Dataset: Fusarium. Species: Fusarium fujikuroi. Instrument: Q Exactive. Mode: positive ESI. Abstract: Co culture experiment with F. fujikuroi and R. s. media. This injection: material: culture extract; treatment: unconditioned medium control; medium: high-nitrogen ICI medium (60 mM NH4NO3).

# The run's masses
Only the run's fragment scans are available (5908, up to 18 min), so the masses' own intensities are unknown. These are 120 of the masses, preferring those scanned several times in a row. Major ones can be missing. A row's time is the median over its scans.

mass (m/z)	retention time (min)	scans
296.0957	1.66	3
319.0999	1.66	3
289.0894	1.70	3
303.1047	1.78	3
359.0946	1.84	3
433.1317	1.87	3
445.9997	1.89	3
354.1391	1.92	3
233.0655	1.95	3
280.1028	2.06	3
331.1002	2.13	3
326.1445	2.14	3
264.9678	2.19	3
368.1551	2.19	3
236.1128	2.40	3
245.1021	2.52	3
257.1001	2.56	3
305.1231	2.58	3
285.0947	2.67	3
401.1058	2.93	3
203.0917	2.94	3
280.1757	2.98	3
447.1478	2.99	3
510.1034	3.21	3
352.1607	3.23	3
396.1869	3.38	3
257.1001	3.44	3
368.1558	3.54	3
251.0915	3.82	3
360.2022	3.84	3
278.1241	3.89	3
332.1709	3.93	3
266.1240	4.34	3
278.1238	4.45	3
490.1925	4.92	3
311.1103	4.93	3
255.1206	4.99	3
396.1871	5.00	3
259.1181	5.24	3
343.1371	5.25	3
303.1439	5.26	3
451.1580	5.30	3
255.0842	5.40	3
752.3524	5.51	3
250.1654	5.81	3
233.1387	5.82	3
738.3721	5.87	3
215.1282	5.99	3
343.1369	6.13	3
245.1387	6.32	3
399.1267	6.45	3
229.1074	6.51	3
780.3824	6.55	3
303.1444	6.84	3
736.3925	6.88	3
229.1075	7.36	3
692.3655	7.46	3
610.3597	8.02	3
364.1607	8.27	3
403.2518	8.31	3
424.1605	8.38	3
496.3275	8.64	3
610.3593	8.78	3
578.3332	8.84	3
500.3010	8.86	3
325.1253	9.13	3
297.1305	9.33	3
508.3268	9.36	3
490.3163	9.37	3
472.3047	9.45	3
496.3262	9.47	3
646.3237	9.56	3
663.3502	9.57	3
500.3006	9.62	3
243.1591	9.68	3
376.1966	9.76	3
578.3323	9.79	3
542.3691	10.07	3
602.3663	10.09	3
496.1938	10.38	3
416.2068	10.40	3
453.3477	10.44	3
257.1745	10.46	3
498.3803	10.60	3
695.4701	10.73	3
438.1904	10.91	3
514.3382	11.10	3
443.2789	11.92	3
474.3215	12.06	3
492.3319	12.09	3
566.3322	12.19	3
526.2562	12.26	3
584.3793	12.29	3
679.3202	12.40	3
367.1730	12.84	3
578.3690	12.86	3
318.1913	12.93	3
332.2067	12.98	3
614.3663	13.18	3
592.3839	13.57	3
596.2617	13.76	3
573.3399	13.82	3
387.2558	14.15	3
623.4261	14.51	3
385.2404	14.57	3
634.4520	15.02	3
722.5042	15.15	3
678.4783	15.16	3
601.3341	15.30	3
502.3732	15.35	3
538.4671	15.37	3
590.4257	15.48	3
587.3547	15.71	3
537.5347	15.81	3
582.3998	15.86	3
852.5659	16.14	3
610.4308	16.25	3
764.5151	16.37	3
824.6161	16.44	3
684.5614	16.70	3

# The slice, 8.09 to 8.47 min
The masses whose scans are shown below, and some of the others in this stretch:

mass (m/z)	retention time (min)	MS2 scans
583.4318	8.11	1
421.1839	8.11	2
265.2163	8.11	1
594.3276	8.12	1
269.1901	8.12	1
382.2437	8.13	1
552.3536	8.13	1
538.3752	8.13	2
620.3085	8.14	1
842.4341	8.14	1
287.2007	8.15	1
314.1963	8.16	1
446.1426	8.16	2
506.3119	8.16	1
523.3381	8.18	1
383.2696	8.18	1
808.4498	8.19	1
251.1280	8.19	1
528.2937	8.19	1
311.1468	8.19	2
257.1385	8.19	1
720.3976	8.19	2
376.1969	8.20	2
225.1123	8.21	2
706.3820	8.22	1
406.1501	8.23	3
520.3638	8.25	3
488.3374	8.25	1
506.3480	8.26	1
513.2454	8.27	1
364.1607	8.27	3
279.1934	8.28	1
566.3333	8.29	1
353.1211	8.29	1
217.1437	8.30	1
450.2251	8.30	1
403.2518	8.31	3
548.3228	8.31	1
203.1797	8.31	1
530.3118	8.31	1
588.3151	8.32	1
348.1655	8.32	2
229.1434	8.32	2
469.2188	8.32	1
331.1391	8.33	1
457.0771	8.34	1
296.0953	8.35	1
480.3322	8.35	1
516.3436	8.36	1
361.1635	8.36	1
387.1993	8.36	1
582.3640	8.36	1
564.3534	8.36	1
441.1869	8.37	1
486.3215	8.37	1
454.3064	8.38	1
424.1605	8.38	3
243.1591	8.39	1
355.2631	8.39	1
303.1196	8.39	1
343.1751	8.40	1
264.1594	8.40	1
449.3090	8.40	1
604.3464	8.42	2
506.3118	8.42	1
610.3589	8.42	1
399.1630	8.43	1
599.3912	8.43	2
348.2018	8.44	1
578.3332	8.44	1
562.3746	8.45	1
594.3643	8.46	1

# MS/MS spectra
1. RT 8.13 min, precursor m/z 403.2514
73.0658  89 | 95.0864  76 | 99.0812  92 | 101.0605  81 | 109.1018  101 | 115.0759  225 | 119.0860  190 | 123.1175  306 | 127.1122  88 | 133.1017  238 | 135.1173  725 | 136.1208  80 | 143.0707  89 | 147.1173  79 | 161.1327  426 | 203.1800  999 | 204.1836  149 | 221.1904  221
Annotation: Fragments with one fitting formula: 161.1327 C12H17+, 147.1173 C11H15+, 135.1173 C10H15+, 133.1017 C10H13+, 123.1175 C9H15+, 119.0860 C9H11+, 115.0759 C6H11O2+, 109.1018 C8H13+, 101.0605 C5H9O2+, 99.0812 C6H11O+, 95.0864 C7H11+, 73.0658 C4H9O+.

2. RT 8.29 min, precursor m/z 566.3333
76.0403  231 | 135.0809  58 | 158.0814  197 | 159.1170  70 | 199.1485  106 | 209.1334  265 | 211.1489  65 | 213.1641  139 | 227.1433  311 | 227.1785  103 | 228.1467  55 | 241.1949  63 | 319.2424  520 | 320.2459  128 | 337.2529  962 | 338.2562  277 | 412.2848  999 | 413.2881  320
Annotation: [M+H]+ of C30H47NO9, probably CC(CCC(=O)NCC(=O)O)C1CCC2C3C(O)CC4CC(OC(=O)CCC(=O)O)CCC4(C)C3CC(O)C12C. (p = 0.71). Likely class: Steroids and steroid derivatives.
Assigned peaks: 76.0403 C2H6NO2+; 135.0809 C9H11O+; 158.0814 C7H12NO3+ (*C(C)CCC(=O)NCC(=O)O); 159.1170 C12H15+; 199.1485 C15H19+; 209.1334 C16H17+; 211.1489 C16H19+; 213.1641 C16H21+; 227.1433 C16H19O+; 241.1949 C18H25+; 337.2529 C24H33O+; 412.2848 C26H38NO3+ loss of C4H10O6
Possible structures for C30H47NO9 [M+H]+ (probability): CC(CCC(=O)NCC(=O)O)C1CCC2C3C(O)CC4CC(OC(=O)CCC(=O)O)CCC4(C)C3CC(O)C12C: 0.71; other: 0.29

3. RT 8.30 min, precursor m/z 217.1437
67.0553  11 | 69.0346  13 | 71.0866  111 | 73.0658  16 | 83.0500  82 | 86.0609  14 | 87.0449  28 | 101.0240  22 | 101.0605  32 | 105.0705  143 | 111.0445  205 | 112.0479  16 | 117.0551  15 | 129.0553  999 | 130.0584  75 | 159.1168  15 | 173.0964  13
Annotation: C11H21O4+; most likely C11H20O4 as [M+H]+. No structure assigned. (p = 0.95).
Assigned peaks: 71.0866 C5H11+ loss of C6H10O4; 83.0500 C5H7O+ loss of C6H14O3; 105.0705 C8H9+; 111.0445 C6H7O2+; 129.0553 C6H9O3+ loss of C5H12O

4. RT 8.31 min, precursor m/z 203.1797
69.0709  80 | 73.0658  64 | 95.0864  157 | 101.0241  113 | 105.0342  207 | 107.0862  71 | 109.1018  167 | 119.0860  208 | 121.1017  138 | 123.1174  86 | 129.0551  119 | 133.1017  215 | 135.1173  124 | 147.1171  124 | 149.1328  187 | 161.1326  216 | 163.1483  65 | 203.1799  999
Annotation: The ion is C15H23+. (p = 0.99).
Assigned peaks: 69.0709 C5H9+ loss of C10H14; 95.0864 C7H11+ loss of C8H12; 107.0862 C8H11+ loss of C7H12; 109.1018 C8H13+ loss of C7H10; 119.0860 C9H11+ loss of C6H12; 121.1017 C9H13+ loss of C6H10; 123.1174 C9H15+ loss of C6H8; 133.1017 C10H13+ loss of C5H10; 135.1173 C10H15+ loss of C5H8; 147.1171 C11H15+ loss of C4H8; 149.1328 C11H17+ loss of C4H6; 161.1326 C12H17+ loss of C3H6; 163.1483 C12H19+ loss of C3H4; 203.1799 C15H23+ (precursor)

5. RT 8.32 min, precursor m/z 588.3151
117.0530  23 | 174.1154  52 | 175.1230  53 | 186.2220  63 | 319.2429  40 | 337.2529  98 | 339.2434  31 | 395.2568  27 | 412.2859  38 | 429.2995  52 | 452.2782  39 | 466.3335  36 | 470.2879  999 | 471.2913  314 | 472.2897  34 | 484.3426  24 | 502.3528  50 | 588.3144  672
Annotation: Elutes with scan 2, and together they fit one molecule, C30H47NO9, as [M+H]+ there and [M+Na]+ here. The ion is then C30H47NNaO9+.
Assigned peaks: 186.2220 C12H28N+; 319.2429 C24H31+; 470.2879 C26H41NNaO5+ loss of C4H6O4; 588.3144 C30H47NNaO9+ (precursor)
Possible structures for C30H47NO9 [M+Na]+ (probability): CC(CCC(=O)NCC(=O)O)C1CCC2C3C(O)CC4CC(OC(=O)CCC(=O)O)CCC4(C)C3CC(O)C12C: 0.43; other: 0.57

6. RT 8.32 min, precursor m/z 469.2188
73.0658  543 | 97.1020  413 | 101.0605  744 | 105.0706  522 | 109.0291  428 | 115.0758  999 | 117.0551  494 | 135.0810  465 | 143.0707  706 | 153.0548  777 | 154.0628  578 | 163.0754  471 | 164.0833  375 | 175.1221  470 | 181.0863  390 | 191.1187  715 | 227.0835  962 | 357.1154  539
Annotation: Fragments with one fitting formula: 117.0551 C5H9O3+, 109.0291 C6H5O2+, 105.0706 C8H9+, 101.0605 C5H9O2+, 97.1020 C7H13+, 73.0658 C4H9O+. Candidate ion formulas, none certain: C22H33N2O9+ 0.13.

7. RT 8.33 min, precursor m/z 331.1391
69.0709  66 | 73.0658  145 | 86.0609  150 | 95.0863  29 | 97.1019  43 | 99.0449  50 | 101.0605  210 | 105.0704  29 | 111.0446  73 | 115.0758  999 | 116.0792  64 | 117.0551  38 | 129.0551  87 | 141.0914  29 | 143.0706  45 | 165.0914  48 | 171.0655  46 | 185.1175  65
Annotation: Ion formula probably C15H23O8+. (p = 0.56).
Assigned peaks: 69.0709 C5H9+; 73.0658 C4H9O+; 97.1019 C7H13+; 99.0449 C5H7O2+; 101.0605 C5H9O2+; 111.0446 C6H7O2+; 115.0758 C6H11O2+; 129.0551 C6H9O3+; 165.0914 C10H13O2+ loss of C5H10O6; 171.0655 C8H11O4+ loss of C7H12O4; 185.1175 C10H17O3+ loss of C5H6O5

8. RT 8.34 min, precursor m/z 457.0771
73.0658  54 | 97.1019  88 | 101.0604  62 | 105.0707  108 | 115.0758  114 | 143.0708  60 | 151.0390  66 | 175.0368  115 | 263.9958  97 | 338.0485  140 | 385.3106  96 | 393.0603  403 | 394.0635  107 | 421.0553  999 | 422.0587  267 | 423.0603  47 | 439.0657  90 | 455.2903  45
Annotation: Ion formula probably C22H17O11+. (p = 0.63).
Assigned peaks: 105.0707 C8H9+; 151.0390 C8H7O3+; 393.0603 C21H13O8+ loss of CH2O2 + H2O; 421.0553 C22H13O9+ loss of 2 H2O; 439.0657 C22H15O10+ loss of H2O

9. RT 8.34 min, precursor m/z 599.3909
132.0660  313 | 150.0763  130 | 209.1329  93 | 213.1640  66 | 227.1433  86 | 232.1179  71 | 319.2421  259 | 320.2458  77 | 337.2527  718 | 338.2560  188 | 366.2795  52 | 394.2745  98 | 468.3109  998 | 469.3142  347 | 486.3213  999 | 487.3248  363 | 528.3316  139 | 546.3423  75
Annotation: C31H55N2O9+; most likely C31H51NO9 as [M+NH4]+. No structure assigned. (p = 0.91). Likely class: Steroids and steroid derivatives.
Assigned peaks: 132.0660 C5H10NO3+; 150.0763 C5H12NO4+; 209.1329 C16H17+; 213.1640 C16H21+; 227.1433 C16H19O+; 232.1179 C10H18NO5+; 319.2421 C24H31+; 468.3109 C29H42NO4+; 486.3213 C29H44NO5+; 546.3423 C31H48NO7+ loss of 2 H2O + NH3
Possible structures for C31H51NO9 [M+NH4]+ (probability): CC(=O)OC1CCC2(C)C(C1)CC(O)C1C2CC(O)C2(C)C(C(C)CCC(=O)NCC(=O)OCC(O)CO)CCC12 (in silico): 0.06; CC(=O)OC1CC2CC(O)CCC2(C)C2CC(O)C3(C)C(C(C)CCC(=O)NCC(=O)OCC(O)CO)CCC3C12 (in silico): 0.05; other: 0.89

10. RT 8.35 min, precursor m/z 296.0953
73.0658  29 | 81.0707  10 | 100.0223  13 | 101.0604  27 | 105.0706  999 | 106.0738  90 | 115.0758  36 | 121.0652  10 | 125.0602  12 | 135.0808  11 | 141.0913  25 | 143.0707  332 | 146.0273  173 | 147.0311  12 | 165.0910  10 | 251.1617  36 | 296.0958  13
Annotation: Formula C14H17NO4S ([M+H]+), rings plus double bonds: 7. No structure assigned.
Assigned peaks: 105.0706 C8H9+ loss of C6H9NO4S; 146.0273 C5H8NO2S+ loss of C9H10O2; 296.0958 C14H18NO4S+ (precursor)

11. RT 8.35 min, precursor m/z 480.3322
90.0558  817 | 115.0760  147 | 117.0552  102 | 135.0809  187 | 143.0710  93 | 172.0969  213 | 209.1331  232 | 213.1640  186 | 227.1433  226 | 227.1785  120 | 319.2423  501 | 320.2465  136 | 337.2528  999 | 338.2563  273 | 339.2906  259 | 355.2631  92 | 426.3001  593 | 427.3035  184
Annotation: Tentative: Ala-CA (C27H45NO6, [M+H]+), CC(NC(=O)CCC(C)C1CCC2C3C(O)CC4CC(O)CCC4(C)C3CC(O)C12C)C(=O)O, or a close isomer.
Assigned peaks: 90.0558 C3H8NO2+; 172.0969 C8H14NO3+; 209.1331 C16H17+; 213.1640 C16H21+; 227.1433 C16H19O+; 319.2423 C24H31+; 337.2528 C24H33O+; 426.3001 C27H40NO3+ loss of 3 H2O

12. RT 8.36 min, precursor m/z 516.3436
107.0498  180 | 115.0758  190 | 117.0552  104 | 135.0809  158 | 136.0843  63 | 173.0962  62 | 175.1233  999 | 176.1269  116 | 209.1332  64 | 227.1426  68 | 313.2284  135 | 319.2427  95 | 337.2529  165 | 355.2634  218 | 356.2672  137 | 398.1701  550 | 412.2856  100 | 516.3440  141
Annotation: Fragments with one fitting formula: 117.0552 C5H9O3+, 107.0498 C7H7O+.

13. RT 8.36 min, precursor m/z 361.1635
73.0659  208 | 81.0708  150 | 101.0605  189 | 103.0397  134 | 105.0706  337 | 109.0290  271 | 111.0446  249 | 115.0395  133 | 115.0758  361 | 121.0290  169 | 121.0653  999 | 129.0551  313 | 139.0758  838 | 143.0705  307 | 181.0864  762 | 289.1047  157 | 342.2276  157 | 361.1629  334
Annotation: Ion formula probably C20H25O6+. (p = 0.65).
Assigned peaks: 73.0659 C4H9O+; 81.0708 C6H9+; 101.0605 C5H9O2+; 103.0397 C4H7O3+; 105.0706 C8H9+; 109.0290 C6H5O2+; 111.0446 C6H7O2+; 115.0395 C5H7O3+; 115.0758 C6H11O2+; 121.0290 C7H5O2+; 121.0653 C8H9O+; 129.0551 C6H9O3+; 139.0758 C8H11O2+; 181.0864 C10H13O3+ loss of C10H12O3; 361.1629 C20H25O6+ (precursor)

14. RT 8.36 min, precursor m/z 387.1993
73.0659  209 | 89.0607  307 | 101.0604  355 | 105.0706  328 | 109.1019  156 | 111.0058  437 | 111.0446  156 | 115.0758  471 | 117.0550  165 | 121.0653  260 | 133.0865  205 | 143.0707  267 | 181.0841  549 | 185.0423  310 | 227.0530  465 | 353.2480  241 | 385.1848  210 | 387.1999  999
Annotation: Fragments with one fitting formula: 133.0865 C6H13O3+, 121.0653 C8H9O+, 117.0550 C5H9O3+, 111.0446 C6H7O2+, 109.1019 C8H13+, 105.0706 C8H9+, 101.0604 C5H9O2+, 89.0607 C4H9O2+, 73.0659 C4H9O+. Commonly read as 133.0865 (polyethylene glycol unit), 89.0607 (polyethylene glycol unit), though other structures fit.

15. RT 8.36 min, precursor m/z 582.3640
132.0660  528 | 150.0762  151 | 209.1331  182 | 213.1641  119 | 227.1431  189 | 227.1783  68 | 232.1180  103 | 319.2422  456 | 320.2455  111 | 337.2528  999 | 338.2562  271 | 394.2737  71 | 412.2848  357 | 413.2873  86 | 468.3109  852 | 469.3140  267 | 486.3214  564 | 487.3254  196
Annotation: Comes out with scan 9, and the two masses fit one molecule, C31H51NO9, as [M+NH4]+ there and [M+H]+ here. That would make the ion C31H52NO9+.
Assigned peaks: 132.0660 C5H10NO3+; 150.0762 C5H12NO4+; 209.1331 C16H17+; 213.1641 C16H21+; 227.1431 C16H19O+; 232.1180 C10H18NO5+; 319.2422 C24H31+; 412.2848 C23H40O6+•; 468.3109 C29H42NO4+; 486.3214 C29H44NO5+

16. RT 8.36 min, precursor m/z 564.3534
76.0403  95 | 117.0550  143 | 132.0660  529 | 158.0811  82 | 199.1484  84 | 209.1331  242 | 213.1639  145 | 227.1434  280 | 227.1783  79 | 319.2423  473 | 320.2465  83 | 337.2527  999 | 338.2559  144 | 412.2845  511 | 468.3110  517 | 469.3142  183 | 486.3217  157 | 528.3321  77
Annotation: Ion formula probably C31H50NO8+. (p = 0.51).
Assigned peaks: 76.0403 C2H6NO2+; 117.0550 C5H9O3+; 132.0660 C5H10NO3+; 158.0811 C7H12NO3+; 199.1484 C15H19+; 209.1331 C16H17+; 213.1639 C16H21+; 227.1434 C16H19O+; 337.2527 C24H33O+; 412.2845 C26H38NO3+ loss of C5H12O5; 468.3110 C29H42NO4+; 486.3217 C29H44NO5+ loss of C2H6O3; 528.3321 C31H46NO6+ loss of 2 H2O

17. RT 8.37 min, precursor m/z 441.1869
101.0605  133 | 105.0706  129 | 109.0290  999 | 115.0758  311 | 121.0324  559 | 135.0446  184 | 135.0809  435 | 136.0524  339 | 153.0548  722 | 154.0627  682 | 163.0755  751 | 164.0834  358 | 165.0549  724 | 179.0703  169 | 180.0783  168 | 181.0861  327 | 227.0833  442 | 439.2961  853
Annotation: Fragments with one fitting formula: 109.0290 C6H5O2+, 105.0706 C8H9+, 101.0605 C5H9O2+.

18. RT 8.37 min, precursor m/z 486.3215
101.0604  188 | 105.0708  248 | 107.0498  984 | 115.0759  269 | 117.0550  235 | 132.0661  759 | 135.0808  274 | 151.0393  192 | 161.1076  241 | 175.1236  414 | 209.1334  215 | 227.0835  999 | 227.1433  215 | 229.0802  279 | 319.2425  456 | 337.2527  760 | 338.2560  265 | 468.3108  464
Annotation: Ion formula probably C29H44NO5+. Possibly formed in the source. (p = 0.79).
Assigned peaks: 101.0604 C5H9O2+; 105.0708 C8H9+; 107.0498 C7H7O+; 115.0759 C6H11O2+; 117.0550 C5H9O3+; 132.0661 C5H10NO3+; 135.0808 C9H11O+; 151.0393 C8H7O3+; 209.1334 C16H17+; 227.1433 C16H19O+; 319.2425 C24H31+ loss of C5H13NO5; 337.2527 C24H33O+ loss of C5H11NO4; 468.3108 C29H42NO4+ loss of H2O

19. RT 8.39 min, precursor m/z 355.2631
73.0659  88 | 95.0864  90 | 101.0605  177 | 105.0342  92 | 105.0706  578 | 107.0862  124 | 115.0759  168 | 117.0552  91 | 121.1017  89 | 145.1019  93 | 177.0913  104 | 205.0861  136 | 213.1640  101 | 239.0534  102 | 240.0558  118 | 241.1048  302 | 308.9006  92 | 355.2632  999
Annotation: The ion is C24H35O2+. (p = 0.93).
Assigned peaks: 73.0659 C4H9O+; 95.0864 C7H11+; 101.0605 C5H9O2+; 105.0342 C7H5O+; 105.0706 C8H9+; 107.0862 C8H11+; 115.0759 C6H11O2+; 121.1017 C9H13+; 145.1019 C11H13+; 177.0913 C11H13O2+ loss of C13H22; 213.1640 C16H21+ loss of C8H14O2; 355.2632 C24H35O2+ (precursor)

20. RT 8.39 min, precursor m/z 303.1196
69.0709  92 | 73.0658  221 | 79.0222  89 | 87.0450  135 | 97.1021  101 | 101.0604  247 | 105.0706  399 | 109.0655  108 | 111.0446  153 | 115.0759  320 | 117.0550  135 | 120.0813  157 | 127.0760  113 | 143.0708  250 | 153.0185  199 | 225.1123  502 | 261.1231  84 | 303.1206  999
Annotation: Fragments with one fitting formula: 127.0760 C7H11O2+, 117.0550 C5H9O3+, 115.0759 C6H11O2+, 111.0446 C6H7O2+, 109.0655 C7H9O+, 105.0706 C8H9+, 101.0604 C5H9O2+, 97.1021 C7H13+, 87.0450 C4H7O2+, 73.0658 C4H9O+, 69.0709 C5H9+. Candidate ion formulas, none certain: C12H19N2O7+ 0.19.

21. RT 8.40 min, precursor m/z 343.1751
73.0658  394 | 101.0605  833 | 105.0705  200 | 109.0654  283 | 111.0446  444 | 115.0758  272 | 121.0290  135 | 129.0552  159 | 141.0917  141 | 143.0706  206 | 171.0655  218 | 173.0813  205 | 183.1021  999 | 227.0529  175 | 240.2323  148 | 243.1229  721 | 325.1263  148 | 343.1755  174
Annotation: Candidate ion formulas, none certain: C17H27O7+ 0.76. Top candidate: [M+H]+ of C17H26O7. If C17H27O7+: fragments: 243.1229 C12H19O5+, 183.1021 C10H15O3+, 173.0813 C8H13O4+, 171.0655 C8H11O4+, 141.0917 C8H13O2+, 129.0552 C6H9O3+, 121.0290 C7H5O2+, 115.0758 C6H11O2+, 111.0446 C6H7O2+, 109.0654 C7H9O+, 105.0705 C8H9+, 101.0605 C5H9O2+, 73.0658 C4H9O+.

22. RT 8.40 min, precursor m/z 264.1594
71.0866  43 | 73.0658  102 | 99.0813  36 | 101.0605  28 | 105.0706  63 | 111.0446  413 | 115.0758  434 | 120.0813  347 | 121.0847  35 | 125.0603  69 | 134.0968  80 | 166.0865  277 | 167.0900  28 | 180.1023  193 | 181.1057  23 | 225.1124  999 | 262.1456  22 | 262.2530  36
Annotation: C15H22NO3+; most likely C15H21NO3 as [M+H]+. No structure assigned. (p = 0.73). Likely class: Carboxylic acids and derivatives.
Assigned peaks: 71.0866 C5H11+ loss of C10H11NO3; 73.0658 C4H9O+ loss of C11H13NO2; 105.0706 C8H9+ loss of C7H13NO3; 111.0446 C6H7O2+ loss of C9H15NO; 115.0758 C6H11O2+ loss of C9H11NO; 120.0813 C8H10N+ loss of C7H12O3; 125.0603 C7H9O2+ loss of C8H13NO; 134.0968 C9H12N+ loss of C6H10O3; 166.0865 C9H12NO2+ loss of C6H10O; 180.1023 C10H14NO2+ loss of C5H8O

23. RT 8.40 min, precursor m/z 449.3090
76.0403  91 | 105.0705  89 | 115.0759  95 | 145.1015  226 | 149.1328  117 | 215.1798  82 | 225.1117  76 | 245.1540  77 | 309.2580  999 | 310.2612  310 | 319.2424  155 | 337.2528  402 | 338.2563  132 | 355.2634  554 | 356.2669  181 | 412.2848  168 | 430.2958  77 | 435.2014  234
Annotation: The ion is C26H42NO5+. (p = 0.91) Likely class: Steroids and steroid derivatives. The selected precursor is its M+1 isotope peak.

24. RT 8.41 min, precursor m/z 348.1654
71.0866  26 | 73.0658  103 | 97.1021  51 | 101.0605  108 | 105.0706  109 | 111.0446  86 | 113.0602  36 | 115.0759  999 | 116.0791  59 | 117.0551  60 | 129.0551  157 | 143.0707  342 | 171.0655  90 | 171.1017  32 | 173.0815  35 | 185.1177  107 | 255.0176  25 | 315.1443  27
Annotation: Ion formula probably C15H26NO8+. (p = 0.53).
Assigned peaks: 73.0658 C4H9O+; 97.1021 C7H13+; 101.0605 C5H9O2+; 105.0706 C8H9+; 111.0446 C6H7O2+; 115.0759 C6H11O2+; 117.0551 C5H9O3+; 129.0551 C6H9O3+; 171.0655 C8H11O4+ loss of C7H15NO4; 185.1177 C10H17O3+ loss of C5H9NO5

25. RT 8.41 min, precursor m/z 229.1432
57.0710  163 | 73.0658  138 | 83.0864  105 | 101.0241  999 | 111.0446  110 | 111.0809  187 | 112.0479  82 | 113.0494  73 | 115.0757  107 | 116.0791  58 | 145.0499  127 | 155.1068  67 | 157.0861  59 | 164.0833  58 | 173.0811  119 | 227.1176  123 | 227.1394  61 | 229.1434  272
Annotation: C12H21O4+; most likely C12H20O4 as [M+H]+. No structure assigned. (p = 0.86).
Assigned peaks: 57.0710 C4H9+ loss of C8H12O4; 73.0658 C4H9O+ loss of C8H12O3; 83.0864 C6H11+ loss of C6H10O4; 101.0241 C4H5O3+ loss of C8H16O; 111.0446 C6H7O2+ loss of C6H14O2; 111.0809 C7H11O+ loss of C5H10O3; 115.0757 C6H11O2+ loss of C6H10O2; 145.0499 C6H9O4+ loss of C6H12; 155.1068 C9H15O2+ loss of C3H6O2; 157.0861 C8H13O3+ loss of C4H8O; 173.0811 C8H13O4+ loss of C4H8

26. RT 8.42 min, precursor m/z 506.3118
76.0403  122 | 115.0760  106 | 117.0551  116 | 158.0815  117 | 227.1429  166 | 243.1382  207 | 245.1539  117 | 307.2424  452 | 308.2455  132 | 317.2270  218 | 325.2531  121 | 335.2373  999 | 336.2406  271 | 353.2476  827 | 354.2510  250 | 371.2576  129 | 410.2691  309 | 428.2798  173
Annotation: C28H44NO7+; most likely C28H43NO7 as [M+H]+. No structure assigned. This scan alone may not settle the call. (p = 0.77).
Assigned peaks: 76.0403 C2H6NO2+; 115.0760 C6H11O2+; 117.0551 C5H9O3+; 158.0815 C7H12NO3+; 227.1429 C16H19O+; 243.1382 C16H19O2+; 245.1539 C16H21O2+; 307.2424 C23H31+ loss of C5H13NO7; 325.2531 C23H33O+ loss of C5H11NO6; 353.2476 C24H33O2+ loss of C4H11NO5; 371.2576 C24H35O3+ loss of C4H9NO4; 410.2691 C26H36NO3+; 428.2798 C26H38NO4+ loss of C2H6O3

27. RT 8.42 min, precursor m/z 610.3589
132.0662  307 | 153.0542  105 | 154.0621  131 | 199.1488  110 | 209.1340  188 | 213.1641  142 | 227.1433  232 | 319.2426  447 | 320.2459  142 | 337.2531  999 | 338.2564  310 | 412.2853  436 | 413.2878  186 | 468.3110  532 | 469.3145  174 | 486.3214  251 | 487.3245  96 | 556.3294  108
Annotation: Precursor loses 3 H2O to 556.3294. Fragments with one fitting formula: 132.0662 C5H10NO3+.

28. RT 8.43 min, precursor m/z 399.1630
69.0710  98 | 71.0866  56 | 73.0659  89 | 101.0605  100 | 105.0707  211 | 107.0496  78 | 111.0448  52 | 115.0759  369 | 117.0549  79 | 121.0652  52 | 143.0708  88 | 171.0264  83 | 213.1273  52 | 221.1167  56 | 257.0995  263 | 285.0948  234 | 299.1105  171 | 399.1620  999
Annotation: Fragments with one fitting formula: 117.0549 C5H9O3+, 115.0759 C6H11O2+, 111.0448 C6H7O2+, 107.0496 C7H7O+, 105.0707 C8H9+, 101.0605 C5H9O2+, 73.0659 C4H9O+, 71.0866 C5H11+, 69.0710 C5H9+. Candidate ion formulas, none certain: C17H28NaO9+ 0.23.

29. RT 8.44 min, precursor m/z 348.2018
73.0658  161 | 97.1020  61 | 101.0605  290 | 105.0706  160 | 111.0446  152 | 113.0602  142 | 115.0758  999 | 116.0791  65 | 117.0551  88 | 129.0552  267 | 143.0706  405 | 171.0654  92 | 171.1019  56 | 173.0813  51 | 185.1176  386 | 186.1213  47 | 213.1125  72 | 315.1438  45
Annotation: C16H30NO7+; most likely C16H26O7 as [M+NH4]+. No structure assigned. (p = 0.82).
Assigned peaks: 73.0658 C4H9O+; 97.1020 C7H13+; 101.0605 C5H9O2+; 105.0706 C8H9+; 111.0446 C6H7O2+; 113.0602 C6H9O2+; 115.0758 C6H11O2+; 117.0551 C5H9O3+; 129.0552 C6H9O3+; 171.0654 C8H11O4+ loss of C8H19NO3; 171.1019 C9H15O3+ loss of C7H15NO4; 173.0813 C8H13O4+ loss of C8H17NO3; 185.1176 C10H17O3+ loss of C6H13NO4; 213.1125 C11H17O4+ loss of C5H13NO3

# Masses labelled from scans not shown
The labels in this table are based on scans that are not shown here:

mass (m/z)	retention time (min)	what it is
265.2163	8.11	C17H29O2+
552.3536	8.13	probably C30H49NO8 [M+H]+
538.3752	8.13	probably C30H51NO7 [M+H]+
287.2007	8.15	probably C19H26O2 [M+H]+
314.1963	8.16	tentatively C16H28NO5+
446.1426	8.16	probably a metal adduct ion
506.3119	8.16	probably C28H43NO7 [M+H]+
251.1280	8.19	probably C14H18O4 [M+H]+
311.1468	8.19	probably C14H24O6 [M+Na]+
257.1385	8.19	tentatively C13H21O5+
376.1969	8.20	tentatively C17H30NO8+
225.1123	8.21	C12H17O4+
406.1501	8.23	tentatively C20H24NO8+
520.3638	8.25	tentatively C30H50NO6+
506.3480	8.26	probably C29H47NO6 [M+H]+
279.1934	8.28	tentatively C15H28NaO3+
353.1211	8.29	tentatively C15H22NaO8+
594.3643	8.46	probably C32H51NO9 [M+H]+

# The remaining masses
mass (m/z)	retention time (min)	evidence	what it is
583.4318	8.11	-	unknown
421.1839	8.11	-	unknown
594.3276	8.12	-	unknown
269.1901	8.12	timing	probably [M+H-H2O]+ of the molecule that gives 287.2007 (C19H26O2)
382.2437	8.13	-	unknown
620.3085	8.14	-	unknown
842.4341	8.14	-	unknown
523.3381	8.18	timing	probably [M+NH4]+ of the molecule that gives 506.3119 (C28H43NO7)
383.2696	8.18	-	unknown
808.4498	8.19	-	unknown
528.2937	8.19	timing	probably [M+Na]+ of the molecule that gives 506.3119 (C28H43NO7)
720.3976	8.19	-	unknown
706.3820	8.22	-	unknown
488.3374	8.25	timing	probably [M+H-H2O]+ of the molecule that gives 506.3480 (C29H47NO6)
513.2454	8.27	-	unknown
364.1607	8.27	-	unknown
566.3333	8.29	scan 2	likely CC(CCC(=O)NCC(=O)O)C1CCC2C3C(O)CC4CC(OC(=O)CCC(=O)O)CCC4(C)C3CC(O)C12C, C30H47NO9 [M+H]+
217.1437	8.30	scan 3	probably C11H20O4 [M+H]+
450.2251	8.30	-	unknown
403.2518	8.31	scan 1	unknown
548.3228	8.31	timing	probably [M+H-H2O]+ of the molecule that gives 566.3333 (C30H47NO9)
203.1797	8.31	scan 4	C15H23+
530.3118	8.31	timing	probably [M+H-2H2O]+ of the molecule that gives 566.3333 (C30H47NO9)
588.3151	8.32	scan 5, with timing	probably [M+Na]+ of the molecule that gives 566.3333 (C30H47NO9)
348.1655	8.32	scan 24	tentatively C15H26NO8+
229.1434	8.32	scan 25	probably C12H20O4 [M+H]+
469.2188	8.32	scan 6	unknown
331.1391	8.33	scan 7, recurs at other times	tentatively C15H23O8+ (perhaps background, or a peak's tail)
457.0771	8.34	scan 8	tentatively C22H17O11+
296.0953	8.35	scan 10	probably C14H17NO4S [M+H]+
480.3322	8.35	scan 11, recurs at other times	tentatively Ala-CA or an isomer, C27H45NO6 [M+H]+ (perhaps background, or a peak's tail)
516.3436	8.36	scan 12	unknown
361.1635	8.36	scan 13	tentatively C20H25O6+
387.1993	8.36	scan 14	unknown
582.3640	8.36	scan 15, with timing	probably [M+H]+ of the molecule that gives 599.3912 (C31H51NO9)
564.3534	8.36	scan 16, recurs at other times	tentatively C31H50NO8+ (perhaps background, or a peak's tail)
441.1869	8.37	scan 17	unknown
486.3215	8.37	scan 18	tentatively C29H44NO5+
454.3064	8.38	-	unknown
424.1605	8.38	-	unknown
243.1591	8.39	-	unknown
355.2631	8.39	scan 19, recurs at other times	C24H35O2+ (perhaps background, or a peak's tail)
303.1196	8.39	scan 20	unknown
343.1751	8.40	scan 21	unknown
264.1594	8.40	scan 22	probably C15H21NO3 [M+H]+
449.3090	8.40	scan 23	perhaps an isotope peak of C26H42NO5+
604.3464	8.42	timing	probably [M+Na]+ of the molecule that gives 599.3912 (C31H51NO9)
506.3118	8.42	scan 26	probably C28H43NO7 [M+H]+
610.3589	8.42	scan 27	unknown
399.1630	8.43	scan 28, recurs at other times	unknown (perhaps background, or a peak's tail)
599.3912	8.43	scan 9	probably C31H51NO9 [M+NH4]+
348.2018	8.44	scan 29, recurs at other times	probably C16H26O7 [M+NH4]+ (perhaps background, or a peak's tail)
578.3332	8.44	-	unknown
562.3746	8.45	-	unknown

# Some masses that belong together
- At 8.15 min, 2 masses probably come from one molecule, C19H26O2: 287.2007 [M+H]+ and 269.1901 [M+H-H2O]+.
- At 8.16 min, 3 masses probably come from one molecule, C28H43NO7: 506.3119 [M+H]+, 528.2937 [M+Na]+ and 523.3381 [M+NH4]+.
- At 8.26 min, 2 masses probably come from one molecule, C29H47NO6: 506.3480 [M+H]+ and 488.3374 [M+H-H2O]+.
- At 8.29 min, 4 masses probably come from one molecule, likely CC(CCC(=O)NCC(=O)O)C1CCC2C3C(O)CC4CC(OC(=O)CCC(=O)O)CCC4(C)C3CC(O)C12C (C30H47NO9): 566.3333 [M+H]+, 588.3151 [M+Na]+, 548.3228 [M+H-H2O]+ and 530.3118 [M+H-2H2O]+.
- At 8.43 min, 3 masses probably come from one molecule, C31H51NO9: 599.3912 [M+NH4]+, 582.3640 [M+H]+ and 604.3464 [M+Na]+.